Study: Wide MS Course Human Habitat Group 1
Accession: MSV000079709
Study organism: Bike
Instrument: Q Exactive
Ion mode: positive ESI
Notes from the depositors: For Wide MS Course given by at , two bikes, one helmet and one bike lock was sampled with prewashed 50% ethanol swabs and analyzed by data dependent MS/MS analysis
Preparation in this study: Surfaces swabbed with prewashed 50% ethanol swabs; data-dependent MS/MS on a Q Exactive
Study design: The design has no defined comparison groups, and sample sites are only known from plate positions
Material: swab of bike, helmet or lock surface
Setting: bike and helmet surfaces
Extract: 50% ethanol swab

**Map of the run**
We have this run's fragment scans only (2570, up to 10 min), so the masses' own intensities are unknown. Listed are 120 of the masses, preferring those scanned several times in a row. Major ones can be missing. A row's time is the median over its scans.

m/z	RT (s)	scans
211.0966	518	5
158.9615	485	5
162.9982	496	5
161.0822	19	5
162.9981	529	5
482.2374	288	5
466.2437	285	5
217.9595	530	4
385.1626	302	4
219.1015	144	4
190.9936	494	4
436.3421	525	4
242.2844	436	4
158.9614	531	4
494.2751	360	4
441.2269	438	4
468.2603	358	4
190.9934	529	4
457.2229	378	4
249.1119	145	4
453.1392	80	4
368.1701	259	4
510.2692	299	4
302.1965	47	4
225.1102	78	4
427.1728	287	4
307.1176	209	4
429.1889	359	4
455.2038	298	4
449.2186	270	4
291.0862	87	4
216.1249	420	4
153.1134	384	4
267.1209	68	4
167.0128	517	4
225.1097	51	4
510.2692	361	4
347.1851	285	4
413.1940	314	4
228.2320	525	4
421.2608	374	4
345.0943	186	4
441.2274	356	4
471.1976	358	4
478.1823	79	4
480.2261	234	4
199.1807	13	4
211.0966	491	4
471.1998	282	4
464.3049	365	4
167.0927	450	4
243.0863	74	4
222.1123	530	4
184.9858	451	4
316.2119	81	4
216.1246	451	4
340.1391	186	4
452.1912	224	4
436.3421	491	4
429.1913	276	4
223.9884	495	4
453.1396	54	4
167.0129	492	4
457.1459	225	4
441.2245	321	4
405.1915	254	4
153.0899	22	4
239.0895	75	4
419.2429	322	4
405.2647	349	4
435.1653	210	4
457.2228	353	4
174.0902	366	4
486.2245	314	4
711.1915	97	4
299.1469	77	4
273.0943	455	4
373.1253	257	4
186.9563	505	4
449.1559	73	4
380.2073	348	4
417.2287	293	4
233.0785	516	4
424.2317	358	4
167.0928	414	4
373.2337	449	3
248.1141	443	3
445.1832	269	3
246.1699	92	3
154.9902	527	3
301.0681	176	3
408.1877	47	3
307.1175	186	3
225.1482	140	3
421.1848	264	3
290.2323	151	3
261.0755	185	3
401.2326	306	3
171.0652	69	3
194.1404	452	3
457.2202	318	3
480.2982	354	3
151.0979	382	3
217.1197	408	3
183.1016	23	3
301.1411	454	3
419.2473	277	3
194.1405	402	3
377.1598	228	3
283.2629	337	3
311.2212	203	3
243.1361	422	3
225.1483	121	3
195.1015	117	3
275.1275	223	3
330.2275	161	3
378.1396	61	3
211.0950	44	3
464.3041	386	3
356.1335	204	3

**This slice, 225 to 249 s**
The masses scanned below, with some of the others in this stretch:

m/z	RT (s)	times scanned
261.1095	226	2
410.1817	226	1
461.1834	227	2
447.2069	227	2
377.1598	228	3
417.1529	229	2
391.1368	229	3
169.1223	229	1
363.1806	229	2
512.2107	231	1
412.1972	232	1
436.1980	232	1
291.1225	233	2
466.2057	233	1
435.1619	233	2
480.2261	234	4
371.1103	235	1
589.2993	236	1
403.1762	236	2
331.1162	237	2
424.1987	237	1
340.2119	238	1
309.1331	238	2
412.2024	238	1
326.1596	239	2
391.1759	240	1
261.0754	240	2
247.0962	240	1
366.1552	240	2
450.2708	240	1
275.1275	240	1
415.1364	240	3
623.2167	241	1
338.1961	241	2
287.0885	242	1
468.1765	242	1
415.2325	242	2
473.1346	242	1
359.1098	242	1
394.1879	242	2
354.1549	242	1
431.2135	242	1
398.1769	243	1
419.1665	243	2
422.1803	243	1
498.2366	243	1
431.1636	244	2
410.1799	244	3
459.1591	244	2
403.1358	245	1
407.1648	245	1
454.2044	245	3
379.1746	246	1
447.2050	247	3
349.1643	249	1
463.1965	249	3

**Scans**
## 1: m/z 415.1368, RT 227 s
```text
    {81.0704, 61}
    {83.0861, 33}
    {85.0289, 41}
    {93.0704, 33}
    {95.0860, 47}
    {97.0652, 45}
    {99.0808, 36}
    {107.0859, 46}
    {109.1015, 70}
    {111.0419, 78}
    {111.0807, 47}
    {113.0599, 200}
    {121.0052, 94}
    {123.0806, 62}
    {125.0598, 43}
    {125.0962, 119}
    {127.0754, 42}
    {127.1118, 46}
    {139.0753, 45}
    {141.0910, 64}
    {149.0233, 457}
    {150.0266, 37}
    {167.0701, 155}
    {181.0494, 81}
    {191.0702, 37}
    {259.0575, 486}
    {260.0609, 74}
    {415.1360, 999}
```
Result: Best ion formula, uncertain: C20H24NaO8+.
Fragment ions:
- 81.0704 = C6H9+
- 83.0861 = C6H11+
- 85.0289 = C4H5O2+
- 93.0704 = C7H9+
- 95.0860 = C7H11+
- 97.0652 = C6H9O+
- 99.0808 = C6H11O+
- 107.0859 = C8H11+
- 109.1015 = C8H13+
- 111.0419 = C4H8NaO2+
- 111.0807 = C7H11O+
- 113.0599 = C6H9O2+
- 125.0598 = C7H9O2+
- 127.0754 = C7H11O2+
- 127.1118 = C8H15O+
- 139.0753 = C8H11O2+
- 141.0910 = C8H13O2+
- 167.0701 = C9H11O3+
- 181.0494 = C9H9O4+
- 191.0702 = C11H11O3+
- 259.0575 = C12H12NaO5+ (C8H12O3 lost)
- 415.1360 = C20H24NaO8+ (precursor)

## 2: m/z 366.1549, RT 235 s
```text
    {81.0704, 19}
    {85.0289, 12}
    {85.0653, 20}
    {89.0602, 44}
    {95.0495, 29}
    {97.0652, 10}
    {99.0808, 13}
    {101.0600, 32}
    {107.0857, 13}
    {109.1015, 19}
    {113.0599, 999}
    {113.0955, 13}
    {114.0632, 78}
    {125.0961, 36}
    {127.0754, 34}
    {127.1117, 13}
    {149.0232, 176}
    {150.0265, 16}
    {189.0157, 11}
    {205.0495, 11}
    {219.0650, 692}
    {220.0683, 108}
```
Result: Best ion formula, uncertain: C18H24NO7+.
Fragment ions:
- 89.0602 = C4H9O2+
- 113.0599 = C6H9O2+
- 219.0650 = C12H11O4+ (C6H13NO3 lost)

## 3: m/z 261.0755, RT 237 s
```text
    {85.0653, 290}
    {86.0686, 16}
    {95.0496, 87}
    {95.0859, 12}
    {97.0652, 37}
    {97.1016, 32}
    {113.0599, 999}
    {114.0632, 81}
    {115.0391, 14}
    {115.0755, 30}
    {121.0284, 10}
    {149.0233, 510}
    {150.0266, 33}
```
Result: Best ion formula, uncertain: C14H13O5+.
Fragment ions:
- 95.0496 = C6H7O+ (C8H6O4 lost)
- 113.0599 = C6H9O2+ (C8H4O3 lost)

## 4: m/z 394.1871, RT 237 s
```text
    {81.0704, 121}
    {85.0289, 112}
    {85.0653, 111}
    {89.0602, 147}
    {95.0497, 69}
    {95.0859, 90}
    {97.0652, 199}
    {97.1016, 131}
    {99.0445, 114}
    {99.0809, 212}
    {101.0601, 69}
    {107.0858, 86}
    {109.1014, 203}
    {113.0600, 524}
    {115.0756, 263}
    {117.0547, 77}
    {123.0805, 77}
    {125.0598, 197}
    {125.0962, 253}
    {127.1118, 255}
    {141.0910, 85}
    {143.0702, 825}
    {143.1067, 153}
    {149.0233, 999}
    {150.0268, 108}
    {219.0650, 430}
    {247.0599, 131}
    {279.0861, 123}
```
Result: Best ion formula, uncertain: C20H28NO7+.
Fragment ions:
- 81.0704 = C6H9+
- 85.0289 = C4H5O2+
- 85.0653 = C5H9O+
- 89.0602 = C4H9O2+
- 95.0497 = C6H7O+
- 95.0859 = C7H11+
- 97.0652 = C6H9O+
- 97.1016 = C7H13+
- 99.0445 = C5H7O2+
- 99.0809 = C6H11O+
- 101.0601 = C5H9O2+
- 107.0858 = C8H11+
- 109.1014 = C8H13+
- 113.0600 = C6H9O2+
- 115.0756 = C6H11O2+
- 117.0547 = C5H9O3+
- 125.0598 = C7H9O2+
- 127.1118 = C8H15O+
- 141.0910 = C8H13O2+
- 143.0702 = C7H11O3+
- 143.1067 = C8H15O2+
- 219.0650 = C12H11O4+ (C8H17NO3 lost)
- 247.0599 = C13H11O5+ (C7H17NO2 lost)
- 279.0861 = C14H15O6+ (C6H13NO lost)

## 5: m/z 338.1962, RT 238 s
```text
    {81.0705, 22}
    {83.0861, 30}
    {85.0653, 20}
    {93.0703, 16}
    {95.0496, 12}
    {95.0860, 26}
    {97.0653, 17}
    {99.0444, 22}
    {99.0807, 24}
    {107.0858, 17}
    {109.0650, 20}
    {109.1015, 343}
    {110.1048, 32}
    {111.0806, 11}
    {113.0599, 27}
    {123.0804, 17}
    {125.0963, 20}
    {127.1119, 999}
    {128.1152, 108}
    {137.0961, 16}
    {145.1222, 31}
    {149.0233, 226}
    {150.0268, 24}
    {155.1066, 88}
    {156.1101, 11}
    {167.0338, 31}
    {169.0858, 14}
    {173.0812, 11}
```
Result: Best ion formula, uncertain: C18H28NO5+. The call may need more than this one scan.
Fragment ions:
- 109.1015 = C8H13+
- 127.1119 = C8H15O+
- 155.1066 = C9H15O2+ (C9H13NO3 lost)

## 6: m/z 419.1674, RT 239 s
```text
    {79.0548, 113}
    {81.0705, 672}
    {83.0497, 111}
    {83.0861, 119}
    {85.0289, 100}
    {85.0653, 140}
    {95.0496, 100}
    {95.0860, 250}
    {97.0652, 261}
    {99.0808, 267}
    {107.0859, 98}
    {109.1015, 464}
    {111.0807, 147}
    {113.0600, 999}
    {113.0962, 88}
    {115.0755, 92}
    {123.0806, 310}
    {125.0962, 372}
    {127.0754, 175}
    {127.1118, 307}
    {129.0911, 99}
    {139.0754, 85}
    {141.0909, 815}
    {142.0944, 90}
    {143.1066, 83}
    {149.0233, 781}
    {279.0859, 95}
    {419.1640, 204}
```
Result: Low-mass fragments fit 143.1066 C8H15O2+, 141.0909 C8H13O2+, 129.0911 C7H13O2+, 127.1118 C8H15O+, 127.0754 C7H11O2+, 115.0755 C6H11O2+, 113.0962 C7H13O+, 113.0600 C6H9O2+, 111.0807 C7H11O+, 109.1015 C8H13+, 107.0859 C8H11+, 99.0808 C6H11O+, 97.0652 C6H9O+, 95.0860 C7H11+, 95.0496 C6H7O+, 85.0653 C5H9O+, 85.0289 C4H5O2+, 83.0861 C6H11+, 83.0497 C5H7O+, 81.0705 C6H9+, 79.0548 C6H7+. Ranked ion formulas (unconfirmed): C20H28NaO8+ 0.23. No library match.

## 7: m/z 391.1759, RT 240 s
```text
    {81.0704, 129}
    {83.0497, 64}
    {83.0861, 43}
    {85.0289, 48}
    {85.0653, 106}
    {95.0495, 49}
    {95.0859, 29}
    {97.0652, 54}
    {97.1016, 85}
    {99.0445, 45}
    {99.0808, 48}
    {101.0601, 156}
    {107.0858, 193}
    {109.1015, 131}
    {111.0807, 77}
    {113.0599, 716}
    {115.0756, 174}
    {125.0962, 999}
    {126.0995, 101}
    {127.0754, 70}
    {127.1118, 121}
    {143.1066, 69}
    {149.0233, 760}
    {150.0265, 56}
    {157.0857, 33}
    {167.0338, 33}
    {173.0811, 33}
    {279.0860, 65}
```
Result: Ranked ion formulas (unconfirmed): C21H27O7+ 0.62; C22H23N4O3+ 0.09. Top candidate: [M+H]+ of C21H26O7. Assuming C21H27O7+: assigned product ions: 279.0860 C14H15O6+, 143.1066 C8H15O2+, 127.1118 C8H15O+, 127.0754 C7H11O2+, 115.0756 C6H11O2+, 113.0599 C6H9O2+, 111.0807 C7H11O+, 109.1015 C8H13+, 107.0858 C8H11+, 101.0601 C5H9O2+, 99.0808 C6H11O+, 99.0445 C5H7O2+, 97.1016 C7H13+, 97.0652 C6H9O+, 95.0495 C6H7O+, 85.0653 C5H9O+, 85.0289 C4H5O2+, 83.0861 C6H11+, 83.0497 C5H7O+, 81.0704 C6H9+. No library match.

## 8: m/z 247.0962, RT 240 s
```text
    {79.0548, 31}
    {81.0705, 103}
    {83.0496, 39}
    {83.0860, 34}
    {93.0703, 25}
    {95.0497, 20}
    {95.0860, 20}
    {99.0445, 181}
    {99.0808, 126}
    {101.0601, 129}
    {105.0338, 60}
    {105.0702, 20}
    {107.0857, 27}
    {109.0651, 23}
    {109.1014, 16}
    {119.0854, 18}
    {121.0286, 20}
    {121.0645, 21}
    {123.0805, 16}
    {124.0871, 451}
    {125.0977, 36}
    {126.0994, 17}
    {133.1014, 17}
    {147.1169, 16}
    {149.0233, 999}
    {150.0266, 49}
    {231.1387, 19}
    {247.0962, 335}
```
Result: Likely formula C14H14O4 ([M+H]+, ion C14H15O4+).
Fragment ions:
- 81.0705 = C6H9+ (C8H6O4 lost)
- 99.0445 = C5H7O2+ (C9H8O2 lost)
- 99.0808 = C6H11O+ (C8H4O3 lost)
- 101.0601 = C5H9O2+ (C9H6O2 lost)
- 105.0338 = C7H5O+ (C7H10O3 lost)
- 247.0962 = C14H15O4+ (precursor)
Structure candidates for C14H14O4 [M+H]+, most likely first:
- Phthalofyne, C#CC(C)(CC)OC(=O)c1ccccc1C(=O)O (20%)
- spiro[2,4-benzodioxepine-3,1'-cyclohexane]-1,5-dione, O=C1OC2(CCCCC2)OC(=O)c2ccccc21 (9%)
- O=C1OC2(CCCCC2)OC(=O)c2ccc1cc2 (6%)
- other (65%)

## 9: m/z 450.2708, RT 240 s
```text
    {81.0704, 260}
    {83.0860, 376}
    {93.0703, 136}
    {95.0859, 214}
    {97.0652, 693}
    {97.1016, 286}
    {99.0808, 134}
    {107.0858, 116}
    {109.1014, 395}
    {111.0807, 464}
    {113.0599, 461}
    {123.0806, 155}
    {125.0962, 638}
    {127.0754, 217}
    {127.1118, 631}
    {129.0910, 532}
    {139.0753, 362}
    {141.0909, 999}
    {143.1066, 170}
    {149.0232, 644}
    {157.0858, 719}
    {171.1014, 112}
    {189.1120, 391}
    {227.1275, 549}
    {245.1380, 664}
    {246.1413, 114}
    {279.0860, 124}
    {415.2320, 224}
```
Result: Best ion formula, uncertain: C21H40NO9+.
Fragment ions:
- 81.0704 = C6H9+
- 83.0860 = C6H11+
- 93.0703 = C7H9+
- 95.0859 = C7H11+
- 97.0652 = C6H9O+
- 97.1016 = C7H13+
- 99.0808 = C6H11O+
- 107.0858 = C8H11+
- 109.1014 = C8H13+
- 111.0807 = C7H11O+
- 113.0599 = C6H9O2+
- 127.0754 = C7H11O2+
- 127.1118 = C8H15O+
- 129.0910 = C7H13O2+
- 139.0753 = C8H11O2+
- 141.0909 = C8H13O2+
- 143.1066 = C8H15O2+
- 157.0858 = C8H13O3+
- 171.1014 = C9H15O3+
- 189.1120 = C9H17O4+
- 227.1275 = C12H19O4+
- 245.1380 = C12H21O5+
- 415.2320 = C21H35O8+ (H2O + NH3 lost)

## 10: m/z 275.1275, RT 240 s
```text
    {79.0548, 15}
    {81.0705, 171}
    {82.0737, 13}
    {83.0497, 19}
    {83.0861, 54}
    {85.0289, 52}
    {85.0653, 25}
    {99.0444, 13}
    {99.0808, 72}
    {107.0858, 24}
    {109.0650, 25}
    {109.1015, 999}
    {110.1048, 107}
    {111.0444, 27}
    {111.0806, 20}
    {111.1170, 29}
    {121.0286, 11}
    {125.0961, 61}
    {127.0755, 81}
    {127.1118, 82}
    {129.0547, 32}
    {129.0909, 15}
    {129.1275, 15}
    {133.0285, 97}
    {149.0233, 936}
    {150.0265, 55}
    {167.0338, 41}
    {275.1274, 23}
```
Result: Likely formula C16H18O4 ([M+H]+, ion C16H19O4+).
Fragment ions:
- 81.0705 = C6H9+ (C10H10O4 lost)
- 83.0861 = C6H11+ (C10H8O4 lost)
- 85.0289 = C4H5O2+ (C12H14O2 lost)
- 99.0808 = C6H11O+ (C10H8O3 lost)
- 109.1015 = C8H13+ (C8H6O4 lost)
- 127.0755 = C7H11O2+ (C9H8O2 lost)
- 127.1118 = C8H15O+ (C8H4O3 lost)
- 133.0285 = C8H5O2+ (C8H14O2 lost)
- 167.0338 = C8H7O4+ (C8H12 lost)
- 275.1274 = C16H19O4+ (precursor)

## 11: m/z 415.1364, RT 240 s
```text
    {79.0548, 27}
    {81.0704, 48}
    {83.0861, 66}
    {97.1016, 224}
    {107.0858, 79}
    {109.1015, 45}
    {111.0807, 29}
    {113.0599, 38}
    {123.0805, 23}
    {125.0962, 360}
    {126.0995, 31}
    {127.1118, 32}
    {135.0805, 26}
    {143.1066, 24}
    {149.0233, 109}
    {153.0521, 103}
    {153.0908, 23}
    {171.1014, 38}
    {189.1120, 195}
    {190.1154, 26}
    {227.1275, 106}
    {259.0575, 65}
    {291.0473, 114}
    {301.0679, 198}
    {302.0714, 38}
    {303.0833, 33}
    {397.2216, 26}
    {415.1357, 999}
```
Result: Best ion formula, uncertain: C20H24NaO8+.
Fragment ions:
- 79.0548 = C6H7+
- 81.0704 = C6H9+
- 83.0861 = C6H11+
- 97.1016 = C7H13+
- 107.0858 = C8H11+
- 109.1015 = C8H13+
- 111.0807 = C7H11O+
- 113.0599 = C6H9O2+
- 127.1118 = C8H15O+
- 135.0805 = C9H11O+
- 143.1066 = C8H15O2+
- 153.0521 = C6H10NaO3+
- 153.0908 = C9H13O2+
- 171.1014 = C9H15O3+
- 189.1120 = C9H17O4+
- 227.1275 = C12H19O4+ (C8H5NaO4 lost)
- 259.0575 = C12H12NaO5+ (C8H12O3 lost)
- 291.0473 = C12H12NaO7+ (C8H12O lost)
- 301.0679 = C14H14NaO6+ (C6H10O2 lost)
- 303.0833 = C14H16NaO6+ (C6H8O2 lost)
- 415.1357 = C20H24NaO8+ (precursor)

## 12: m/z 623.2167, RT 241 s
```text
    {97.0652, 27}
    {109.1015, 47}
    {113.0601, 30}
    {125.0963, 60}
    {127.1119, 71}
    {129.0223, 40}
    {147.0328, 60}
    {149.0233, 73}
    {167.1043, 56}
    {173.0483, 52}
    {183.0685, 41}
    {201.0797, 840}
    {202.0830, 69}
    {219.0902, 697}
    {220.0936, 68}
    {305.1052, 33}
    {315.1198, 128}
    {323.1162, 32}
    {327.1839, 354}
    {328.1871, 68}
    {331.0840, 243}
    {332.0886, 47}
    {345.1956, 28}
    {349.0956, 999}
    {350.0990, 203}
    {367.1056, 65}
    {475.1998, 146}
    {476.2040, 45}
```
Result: Low-mass fragments fit 127.1119 C8H15O+. No formula scored well. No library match.

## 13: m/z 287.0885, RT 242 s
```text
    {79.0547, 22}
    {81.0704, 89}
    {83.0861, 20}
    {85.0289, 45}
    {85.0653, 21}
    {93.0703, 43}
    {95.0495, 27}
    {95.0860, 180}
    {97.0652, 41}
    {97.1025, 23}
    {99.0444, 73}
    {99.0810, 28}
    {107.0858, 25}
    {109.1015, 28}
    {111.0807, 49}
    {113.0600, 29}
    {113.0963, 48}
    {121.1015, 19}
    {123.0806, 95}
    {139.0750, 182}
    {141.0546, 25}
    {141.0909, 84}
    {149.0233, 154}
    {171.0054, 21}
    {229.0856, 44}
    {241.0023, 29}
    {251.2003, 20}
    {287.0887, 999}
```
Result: Low-mass fragments fit 141.0909 C8H13O2+, 141.0546 C7H9O3+, 121.1015 C9H13+, 113.0963 C7H13O+, 113.0600 C6H9O2+, 111.0807 C7H11O+, 109.1015 C8H13+, 107.0858 C8H11+, 99.0810 C6H11O+, 99.0444 C5H7O2+, 97.0652 C6H9O+, 95.0860 C7H11+, 95.0495 C6H7O+, 93.0703 C7H9+, 85.0653 C5H9O+, 85.0289 C4H5O2+, 83.0861 C6H11+, 81.0704 C6H9+, 79.0547 C6H7+. Ranked ion formulas (unconfirmed): C9H20O8P+ 0.43. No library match.

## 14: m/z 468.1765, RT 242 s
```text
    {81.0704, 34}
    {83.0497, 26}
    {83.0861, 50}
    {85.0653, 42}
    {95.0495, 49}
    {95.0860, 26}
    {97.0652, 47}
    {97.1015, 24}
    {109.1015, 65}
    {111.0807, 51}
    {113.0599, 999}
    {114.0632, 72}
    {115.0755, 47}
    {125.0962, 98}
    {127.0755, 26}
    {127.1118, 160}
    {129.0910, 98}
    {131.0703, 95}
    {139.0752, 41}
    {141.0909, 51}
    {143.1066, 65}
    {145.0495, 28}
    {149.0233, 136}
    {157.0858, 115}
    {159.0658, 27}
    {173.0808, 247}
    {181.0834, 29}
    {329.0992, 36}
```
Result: Low-mass fragments fit 157.0858 C8H13O3+, 143.1066 C8H15O2+, 141.0909 C8H13O2+, 131.0703 C6H11O3+, 129.0910 C7H13O2+, 127.1118 C8H15O+, 113.0599 C6H9O2+, 111.0807 C7H11O+, 109.1015 C8H13+. No formula scored well. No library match.

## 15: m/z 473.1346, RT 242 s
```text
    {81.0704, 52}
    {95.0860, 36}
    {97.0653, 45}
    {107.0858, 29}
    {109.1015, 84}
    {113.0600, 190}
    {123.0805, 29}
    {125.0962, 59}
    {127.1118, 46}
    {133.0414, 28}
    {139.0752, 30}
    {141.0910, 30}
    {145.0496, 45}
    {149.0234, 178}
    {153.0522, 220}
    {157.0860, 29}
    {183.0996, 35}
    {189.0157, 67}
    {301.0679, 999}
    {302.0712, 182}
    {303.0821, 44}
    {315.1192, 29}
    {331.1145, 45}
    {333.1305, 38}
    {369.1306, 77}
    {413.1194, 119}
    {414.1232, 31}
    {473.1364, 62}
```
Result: Low-mass fragments fit 113.0600 C6H9O2+, 109.1015 C8H13+, 81.0704 C6H9+. No formula scored well. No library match.

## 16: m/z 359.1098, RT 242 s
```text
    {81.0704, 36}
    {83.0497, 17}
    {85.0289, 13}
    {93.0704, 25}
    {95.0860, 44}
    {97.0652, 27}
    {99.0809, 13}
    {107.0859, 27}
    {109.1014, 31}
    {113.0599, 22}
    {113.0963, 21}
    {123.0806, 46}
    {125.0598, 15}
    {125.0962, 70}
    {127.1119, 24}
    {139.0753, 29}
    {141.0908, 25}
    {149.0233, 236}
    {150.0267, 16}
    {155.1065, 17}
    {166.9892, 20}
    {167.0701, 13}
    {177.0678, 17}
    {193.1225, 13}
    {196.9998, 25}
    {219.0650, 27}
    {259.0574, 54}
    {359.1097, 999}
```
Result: Best ion formula, uncertain: C17H20NaO7+. This ion alone may not settle the call.
Fragment ions:
- 81.0704 = C6H9+
- 83.0497 = C5H7O+
- 85.0289 = C4H5O2+
- 93.0704 = C7H9+
- 95.0860 = C7H11+
- 97.0652 = C6H9O+
- 99.0809 = C6H11O+
- 107.0859 = C8H11+
- 109.1014 = C8H13+
- 113.0599 = C6H9O2+
- 113.0963 = C7H13O+
- 125.0598 = C7H9O2+
- 127.1119 = C8H15O+
- 139.0753 = C8H11O2+
- 141.0908 = C8H13O2+
- 155.1065 = C9H15O2+
- 167.0701 = C9H11O3+ (C8H9NaO4 lost)
- 193.1225 = C12H17O2+ (C5H3NaO5 lost)
- 219.0650 = C12H11O4+ (C5H9NaO3 lost)
- 259.0574 = C12H12NaO5+ (C5H8O2 lost)
- 359.1097 = C17H20NaO7+ (precursor)

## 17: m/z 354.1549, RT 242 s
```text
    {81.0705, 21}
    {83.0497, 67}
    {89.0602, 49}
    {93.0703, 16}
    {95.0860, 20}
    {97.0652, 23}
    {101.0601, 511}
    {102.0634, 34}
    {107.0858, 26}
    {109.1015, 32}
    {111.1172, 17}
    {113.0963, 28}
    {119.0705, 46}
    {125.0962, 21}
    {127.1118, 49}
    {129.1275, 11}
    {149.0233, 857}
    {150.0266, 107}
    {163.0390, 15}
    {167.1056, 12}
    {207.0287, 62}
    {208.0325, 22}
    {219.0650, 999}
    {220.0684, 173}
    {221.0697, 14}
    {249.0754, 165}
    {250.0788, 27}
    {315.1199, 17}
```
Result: Best ion formula, uncertain: C17H24NO7+.
Fragment ions:
- 83.0497 = C5H7O+
- 89.0602 = C4H9O2+
- 101.0601 = C5H9O2+
- 119.0705 = C5H11O3+
- 127.1118 = C8H15O+
- 207.0287 = C10H7O5+ (C7H17NO2 lost)
- 219.0650 = C12H11O4+ (C5H13NO3 lost)
- 249.0754 = C13H13O5+ (C4H11NO2 lost)

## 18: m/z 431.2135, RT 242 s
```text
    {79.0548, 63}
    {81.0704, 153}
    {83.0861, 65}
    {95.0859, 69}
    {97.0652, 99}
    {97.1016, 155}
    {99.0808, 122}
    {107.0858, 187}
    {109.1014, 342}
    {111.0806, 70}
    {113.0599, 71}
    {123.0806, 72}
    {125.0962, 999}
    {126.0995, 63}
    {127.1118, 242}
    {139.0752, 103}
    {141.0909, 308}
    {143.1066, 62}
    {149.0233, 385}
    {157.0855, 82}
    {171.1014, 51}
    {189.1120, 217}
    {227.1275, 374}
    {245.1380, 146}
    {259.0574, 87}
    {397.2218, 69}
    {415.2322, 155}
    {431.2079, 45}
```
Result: Low-mass fragments fit 143.1066 C8H15O2+, 141.0909 C8H13O2+, 127.1118 C8H15O+, 113.0599 C6H9O2+, 111.0806 C7H11O+, 109.1014 C8H13+, 107.0858 C8H11+, 99.0808 C6H11O+, 97.1016 C7H13+, 97.0652 C6H9O+, 95.0859 C7H11+, 83.0861 C6H11+, 81.0704 C6H9+, 79.0548 C6H7+. No formula scored well. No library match.

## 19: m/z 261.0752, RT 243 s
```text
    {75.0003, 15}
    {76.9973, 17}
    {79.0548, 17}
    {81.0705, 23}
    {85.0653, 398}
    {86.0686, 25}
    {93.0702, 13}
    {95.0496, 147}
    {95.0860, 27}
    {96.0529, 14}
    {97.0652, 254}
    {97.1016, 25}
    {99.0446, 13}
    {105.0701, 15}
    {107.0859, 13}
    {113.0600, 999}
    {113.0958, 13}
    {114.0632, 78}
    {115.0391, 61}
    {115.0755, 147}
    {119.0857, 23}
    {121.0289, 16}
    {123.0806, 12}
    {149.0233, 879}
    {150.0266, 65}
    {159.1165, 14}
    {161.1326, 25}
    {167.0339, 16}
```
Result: Best ion formula, uncertain: C14H13O5+.
Fragment ions:
- 95.0496 = C6H7O+ (C8H6O4 lost)
- 97.0652 = C6H9O+ (C8H4O4 lost)
- 113.0600 = C6H9O2+ (C8H4O3 lost)
- 115.0391 = C5H7O3+ (C9H6O2 lost)

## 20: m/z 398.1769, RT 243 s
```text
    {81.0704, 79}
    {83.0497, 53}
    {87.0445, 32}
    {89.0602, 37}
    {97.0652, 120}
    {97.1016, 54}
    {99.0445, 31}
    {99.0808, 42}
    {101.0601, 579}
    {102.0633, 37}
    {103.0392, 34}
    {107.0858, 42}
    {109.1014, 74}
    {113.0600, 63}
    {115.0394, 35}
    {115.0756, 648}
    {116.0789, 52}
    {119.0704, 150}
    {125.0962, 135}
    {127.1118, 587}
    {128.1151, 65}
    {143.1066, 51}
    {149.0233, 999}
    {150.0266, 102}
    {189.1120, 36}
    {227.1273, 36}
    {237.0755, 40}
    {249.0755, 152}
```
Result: Low-mass fragments fit 143.1066 C8H15O2+, 127.1118 C8H15O+, 119.0704 C5H11O3+, 115.0756 C6H11O2+, 113.0600 C6H9O2+, 109.1014 C8H13+, 101.0601 C5H9O2+, 97.1016 C7H13+, 97.0652 C6H9O+, 83.0497 C5H7O+, 81.0704 C6H9+. No formula scored well. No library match.

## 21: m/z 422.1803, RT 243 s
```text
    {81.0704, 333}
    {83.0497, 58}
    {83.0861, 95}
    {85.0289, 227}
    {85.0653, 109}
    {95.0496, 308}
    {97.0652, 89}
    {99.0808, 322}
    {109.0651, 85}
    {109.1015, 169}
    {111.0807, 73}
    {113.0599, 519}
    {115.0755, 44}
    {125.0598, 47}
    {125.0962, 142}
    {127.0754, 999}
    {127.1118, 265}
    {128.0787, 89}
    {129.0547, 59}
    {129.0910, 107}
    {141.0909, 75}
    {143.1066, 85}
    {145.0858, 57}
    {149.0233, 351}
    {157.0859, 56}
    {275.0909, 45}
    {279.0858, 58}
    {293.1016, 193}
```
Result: Best ion formula, uncertain: C21H28NO8+. This ion alone may not settle the call.
Fragment ions:
- 81.0704 = C6H9+
- 83.0497 = C5H7O+
- 83.0861 = C6H11+
- 85.0289 = C4H5O2+
- 85.0653 = C5H9O+
- 95.0496 = C6H7O+
- 97.0652 = C6H9O+
- 99.0808 = C6H11O+
- 109.0651 = C7H9O+
- 109.1015 = C8H13+
- 111.0807 = C7H11O+
- 113.0599 = C6H9O2+
- 115.0755 = C6H11O2+
- 125.0598 = C7H9O2+
- 127.0754 = C7H11O2+
- 127.1118 = C8H15O+
- 129.0547 = C6H9O3+
- 129.0910 = C7H13O2+
- 141.0909 = C8H13O2+
- 143.1066 = C8H15O2+
- 145.0858 = C7H13O3+
- 157.0859 = C8H13O3+
- 275.0909 = C15H15O5+ (C6H13NO3 lost)
- 279.0858 = C14H15O6+ (C7H13NO2 lost)
- 293.1016 = C15H17O6+ (C6H11NO2 lost)

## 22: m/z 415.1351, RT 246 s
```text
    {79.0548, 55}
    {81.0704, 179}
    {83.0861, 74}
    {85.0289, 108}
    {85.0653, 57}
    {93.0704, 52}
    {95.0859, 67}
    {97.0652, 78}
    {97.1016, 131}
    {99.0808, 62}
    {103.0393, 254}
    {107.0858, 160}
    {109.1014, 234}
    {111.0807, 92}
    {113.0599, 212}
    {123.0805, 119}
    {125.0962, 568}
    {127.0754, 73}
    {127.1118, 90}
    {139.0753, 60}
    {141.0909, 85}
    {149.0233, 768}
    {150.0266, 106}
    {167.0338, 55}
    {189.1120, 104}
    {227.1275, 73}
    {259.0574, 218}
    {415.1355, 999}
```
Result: Best ion formula, uncertain: C20H24NaO8+.
Fragment ions:
- 79.0548 = C6H7+
- 81.0704 = C6H9+
- 83.0861 = C6H11+
- 85.0289 = C4H5O2+
- 85.0653 = C5H9O+
- 93.0704 = C7H9+
- 95.0859 = C7H11+
- 97.0652 = C6H9O+
- 97.1016 = C7H13+
- 99.0808 = C6H11O+
- 103.0393 = C4H7O3+
- 107.0858 = C8H11+
- 109.1014 = C8H13+
- 111.0807 = C7H11O+
- 113.0599 = C6H9O2+
- 127.0754 = C7H11O2+
- 127.1118 = C8H15O+
- 139.0753 = C8H11O2+
- 141.0909 = C8H13O2+
- 167.0338 = C8H7O4+
- 189.1120 = C9H17O4+
- 227.1275 = C12H19O4+ (C8H5NaO4 lost)
- 259.0574 = C12H12NaO5+ (C8H12O3 lost)
- 415.1355 = C20H24NaO8+ (precursor)

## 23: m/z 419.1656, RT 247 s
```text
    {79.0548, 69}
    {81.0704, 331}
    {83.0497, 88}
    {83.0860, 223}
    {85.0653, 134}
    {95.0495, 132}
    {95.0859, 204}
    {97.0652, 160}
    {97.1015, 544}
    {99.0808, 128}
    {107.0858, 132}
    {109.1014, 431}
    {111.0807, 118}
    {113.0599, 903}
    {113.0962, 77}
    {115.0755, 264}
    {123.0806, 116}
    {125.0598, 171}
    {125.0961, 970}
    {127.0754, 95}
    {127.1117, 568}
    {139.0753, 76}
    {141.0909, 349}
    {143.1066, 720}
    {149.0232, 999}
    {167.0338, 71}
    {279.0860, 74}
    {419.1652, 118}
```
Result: Low-mass fragments fit 143.1066 C8H15O2+, 127.1117 C8H15O+, 127.0754 C7H11O2+, 125.0598 C7H9O2+, 115.0755 C6H11O2+, 113.0962 C7H13O+, 113.0599 C6H9O2+, 111.0807 C7H11O+, 109.1014 C8H13+, 107.0858 C8H11+, 99.0808 C6H11O+, 97.1015 C7H13+, 97.0652 C6H9O+, 95.0859 C7H11+, 95.0495 C6H7O+, 85.0653 C5H9O+, 83.0860 C6H11+, 83.0497 C5H7O+, 81.0704 C6H9+, 79.0548 C6H7+. No formula scored well. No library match.

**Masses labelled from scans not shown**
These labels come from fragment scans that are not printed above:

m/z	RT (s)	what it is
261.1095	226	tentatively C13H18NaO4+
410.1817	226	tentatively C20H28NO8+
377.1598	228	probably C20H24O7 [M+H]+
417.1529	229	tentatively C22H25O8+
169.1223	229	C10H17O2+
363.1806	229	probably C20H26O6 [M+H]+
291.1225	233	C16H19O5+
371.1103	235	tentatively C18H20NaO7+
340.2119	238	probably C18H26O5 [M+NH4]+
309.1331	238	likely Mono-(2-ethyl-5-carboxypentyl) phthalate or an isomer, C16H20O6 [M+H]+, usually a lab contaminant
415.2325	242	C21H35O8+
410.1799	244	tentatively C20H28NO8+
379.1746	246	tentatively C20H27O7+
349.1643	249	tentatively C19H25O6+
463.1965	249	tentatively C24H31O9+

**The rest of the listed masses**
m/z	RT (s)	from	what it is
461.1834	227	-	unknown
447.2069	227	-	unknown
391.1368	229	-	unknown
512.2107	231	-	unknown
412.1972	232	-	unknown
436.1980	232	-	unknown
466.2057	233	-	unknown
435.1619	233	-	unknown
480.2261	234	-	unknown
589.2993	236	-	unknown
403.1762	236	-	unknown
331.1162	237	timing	probably [M+Na]+ of the molecule that gives 309.1331 (likely Mono-(2-ethyl-5-carboxypentyl) phthalate or an isomer), usually a lab contaminant
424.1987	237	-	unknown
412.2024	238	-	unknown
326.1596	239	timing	probably [M+NH4]+ of the molecule that gives 309.1331 (likely Mono-(2-ethyl-5-carboxypentyl) phthalate or an isomer), usually a lab contaminant
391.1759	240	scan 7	unknown
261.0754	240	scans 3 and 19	tentatively C14H13O5+
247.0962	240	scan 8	probably C14H14O4 [M+H]+
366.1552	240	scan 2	tentatively C18H24NO7+
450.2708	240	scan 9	tentatively C21H40NO9+
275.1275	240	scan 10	probably C16H18O4 [M+H]+
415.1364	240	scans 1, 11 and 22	tentatively C20H24NaO8+
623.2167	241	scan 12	unknown
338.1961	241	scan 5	tentatively C18H28NO5+
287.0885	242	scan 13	unknown
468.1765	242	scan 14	unknown
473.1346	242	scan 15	unknown
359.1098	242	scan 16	tentatively C17H20NaO7+
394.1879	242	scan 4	tentatively C20H28NO7+
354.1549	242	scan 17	tentatively C17H24NO7+
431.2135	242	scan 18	unknown
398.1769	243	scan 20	unknown
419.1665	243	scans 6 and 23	unknown
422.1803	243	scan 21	tentatively C21H28NO8+
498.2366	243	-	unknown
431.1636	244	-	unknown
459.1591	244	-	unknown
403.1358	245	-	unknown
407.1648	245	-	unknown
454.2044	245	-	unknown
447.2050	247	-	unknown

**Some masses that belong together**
- At 238 s, 3 masses probably come from one molecule, likely Mono-(2-ethyl-5-carboxypentyl) phthalate or an isomer (C16H20O6), usually a lab contaminant: 309.1331 [M+H]+, 331.1162 [M+Na]+ and 326.1596 [M+NH4]+.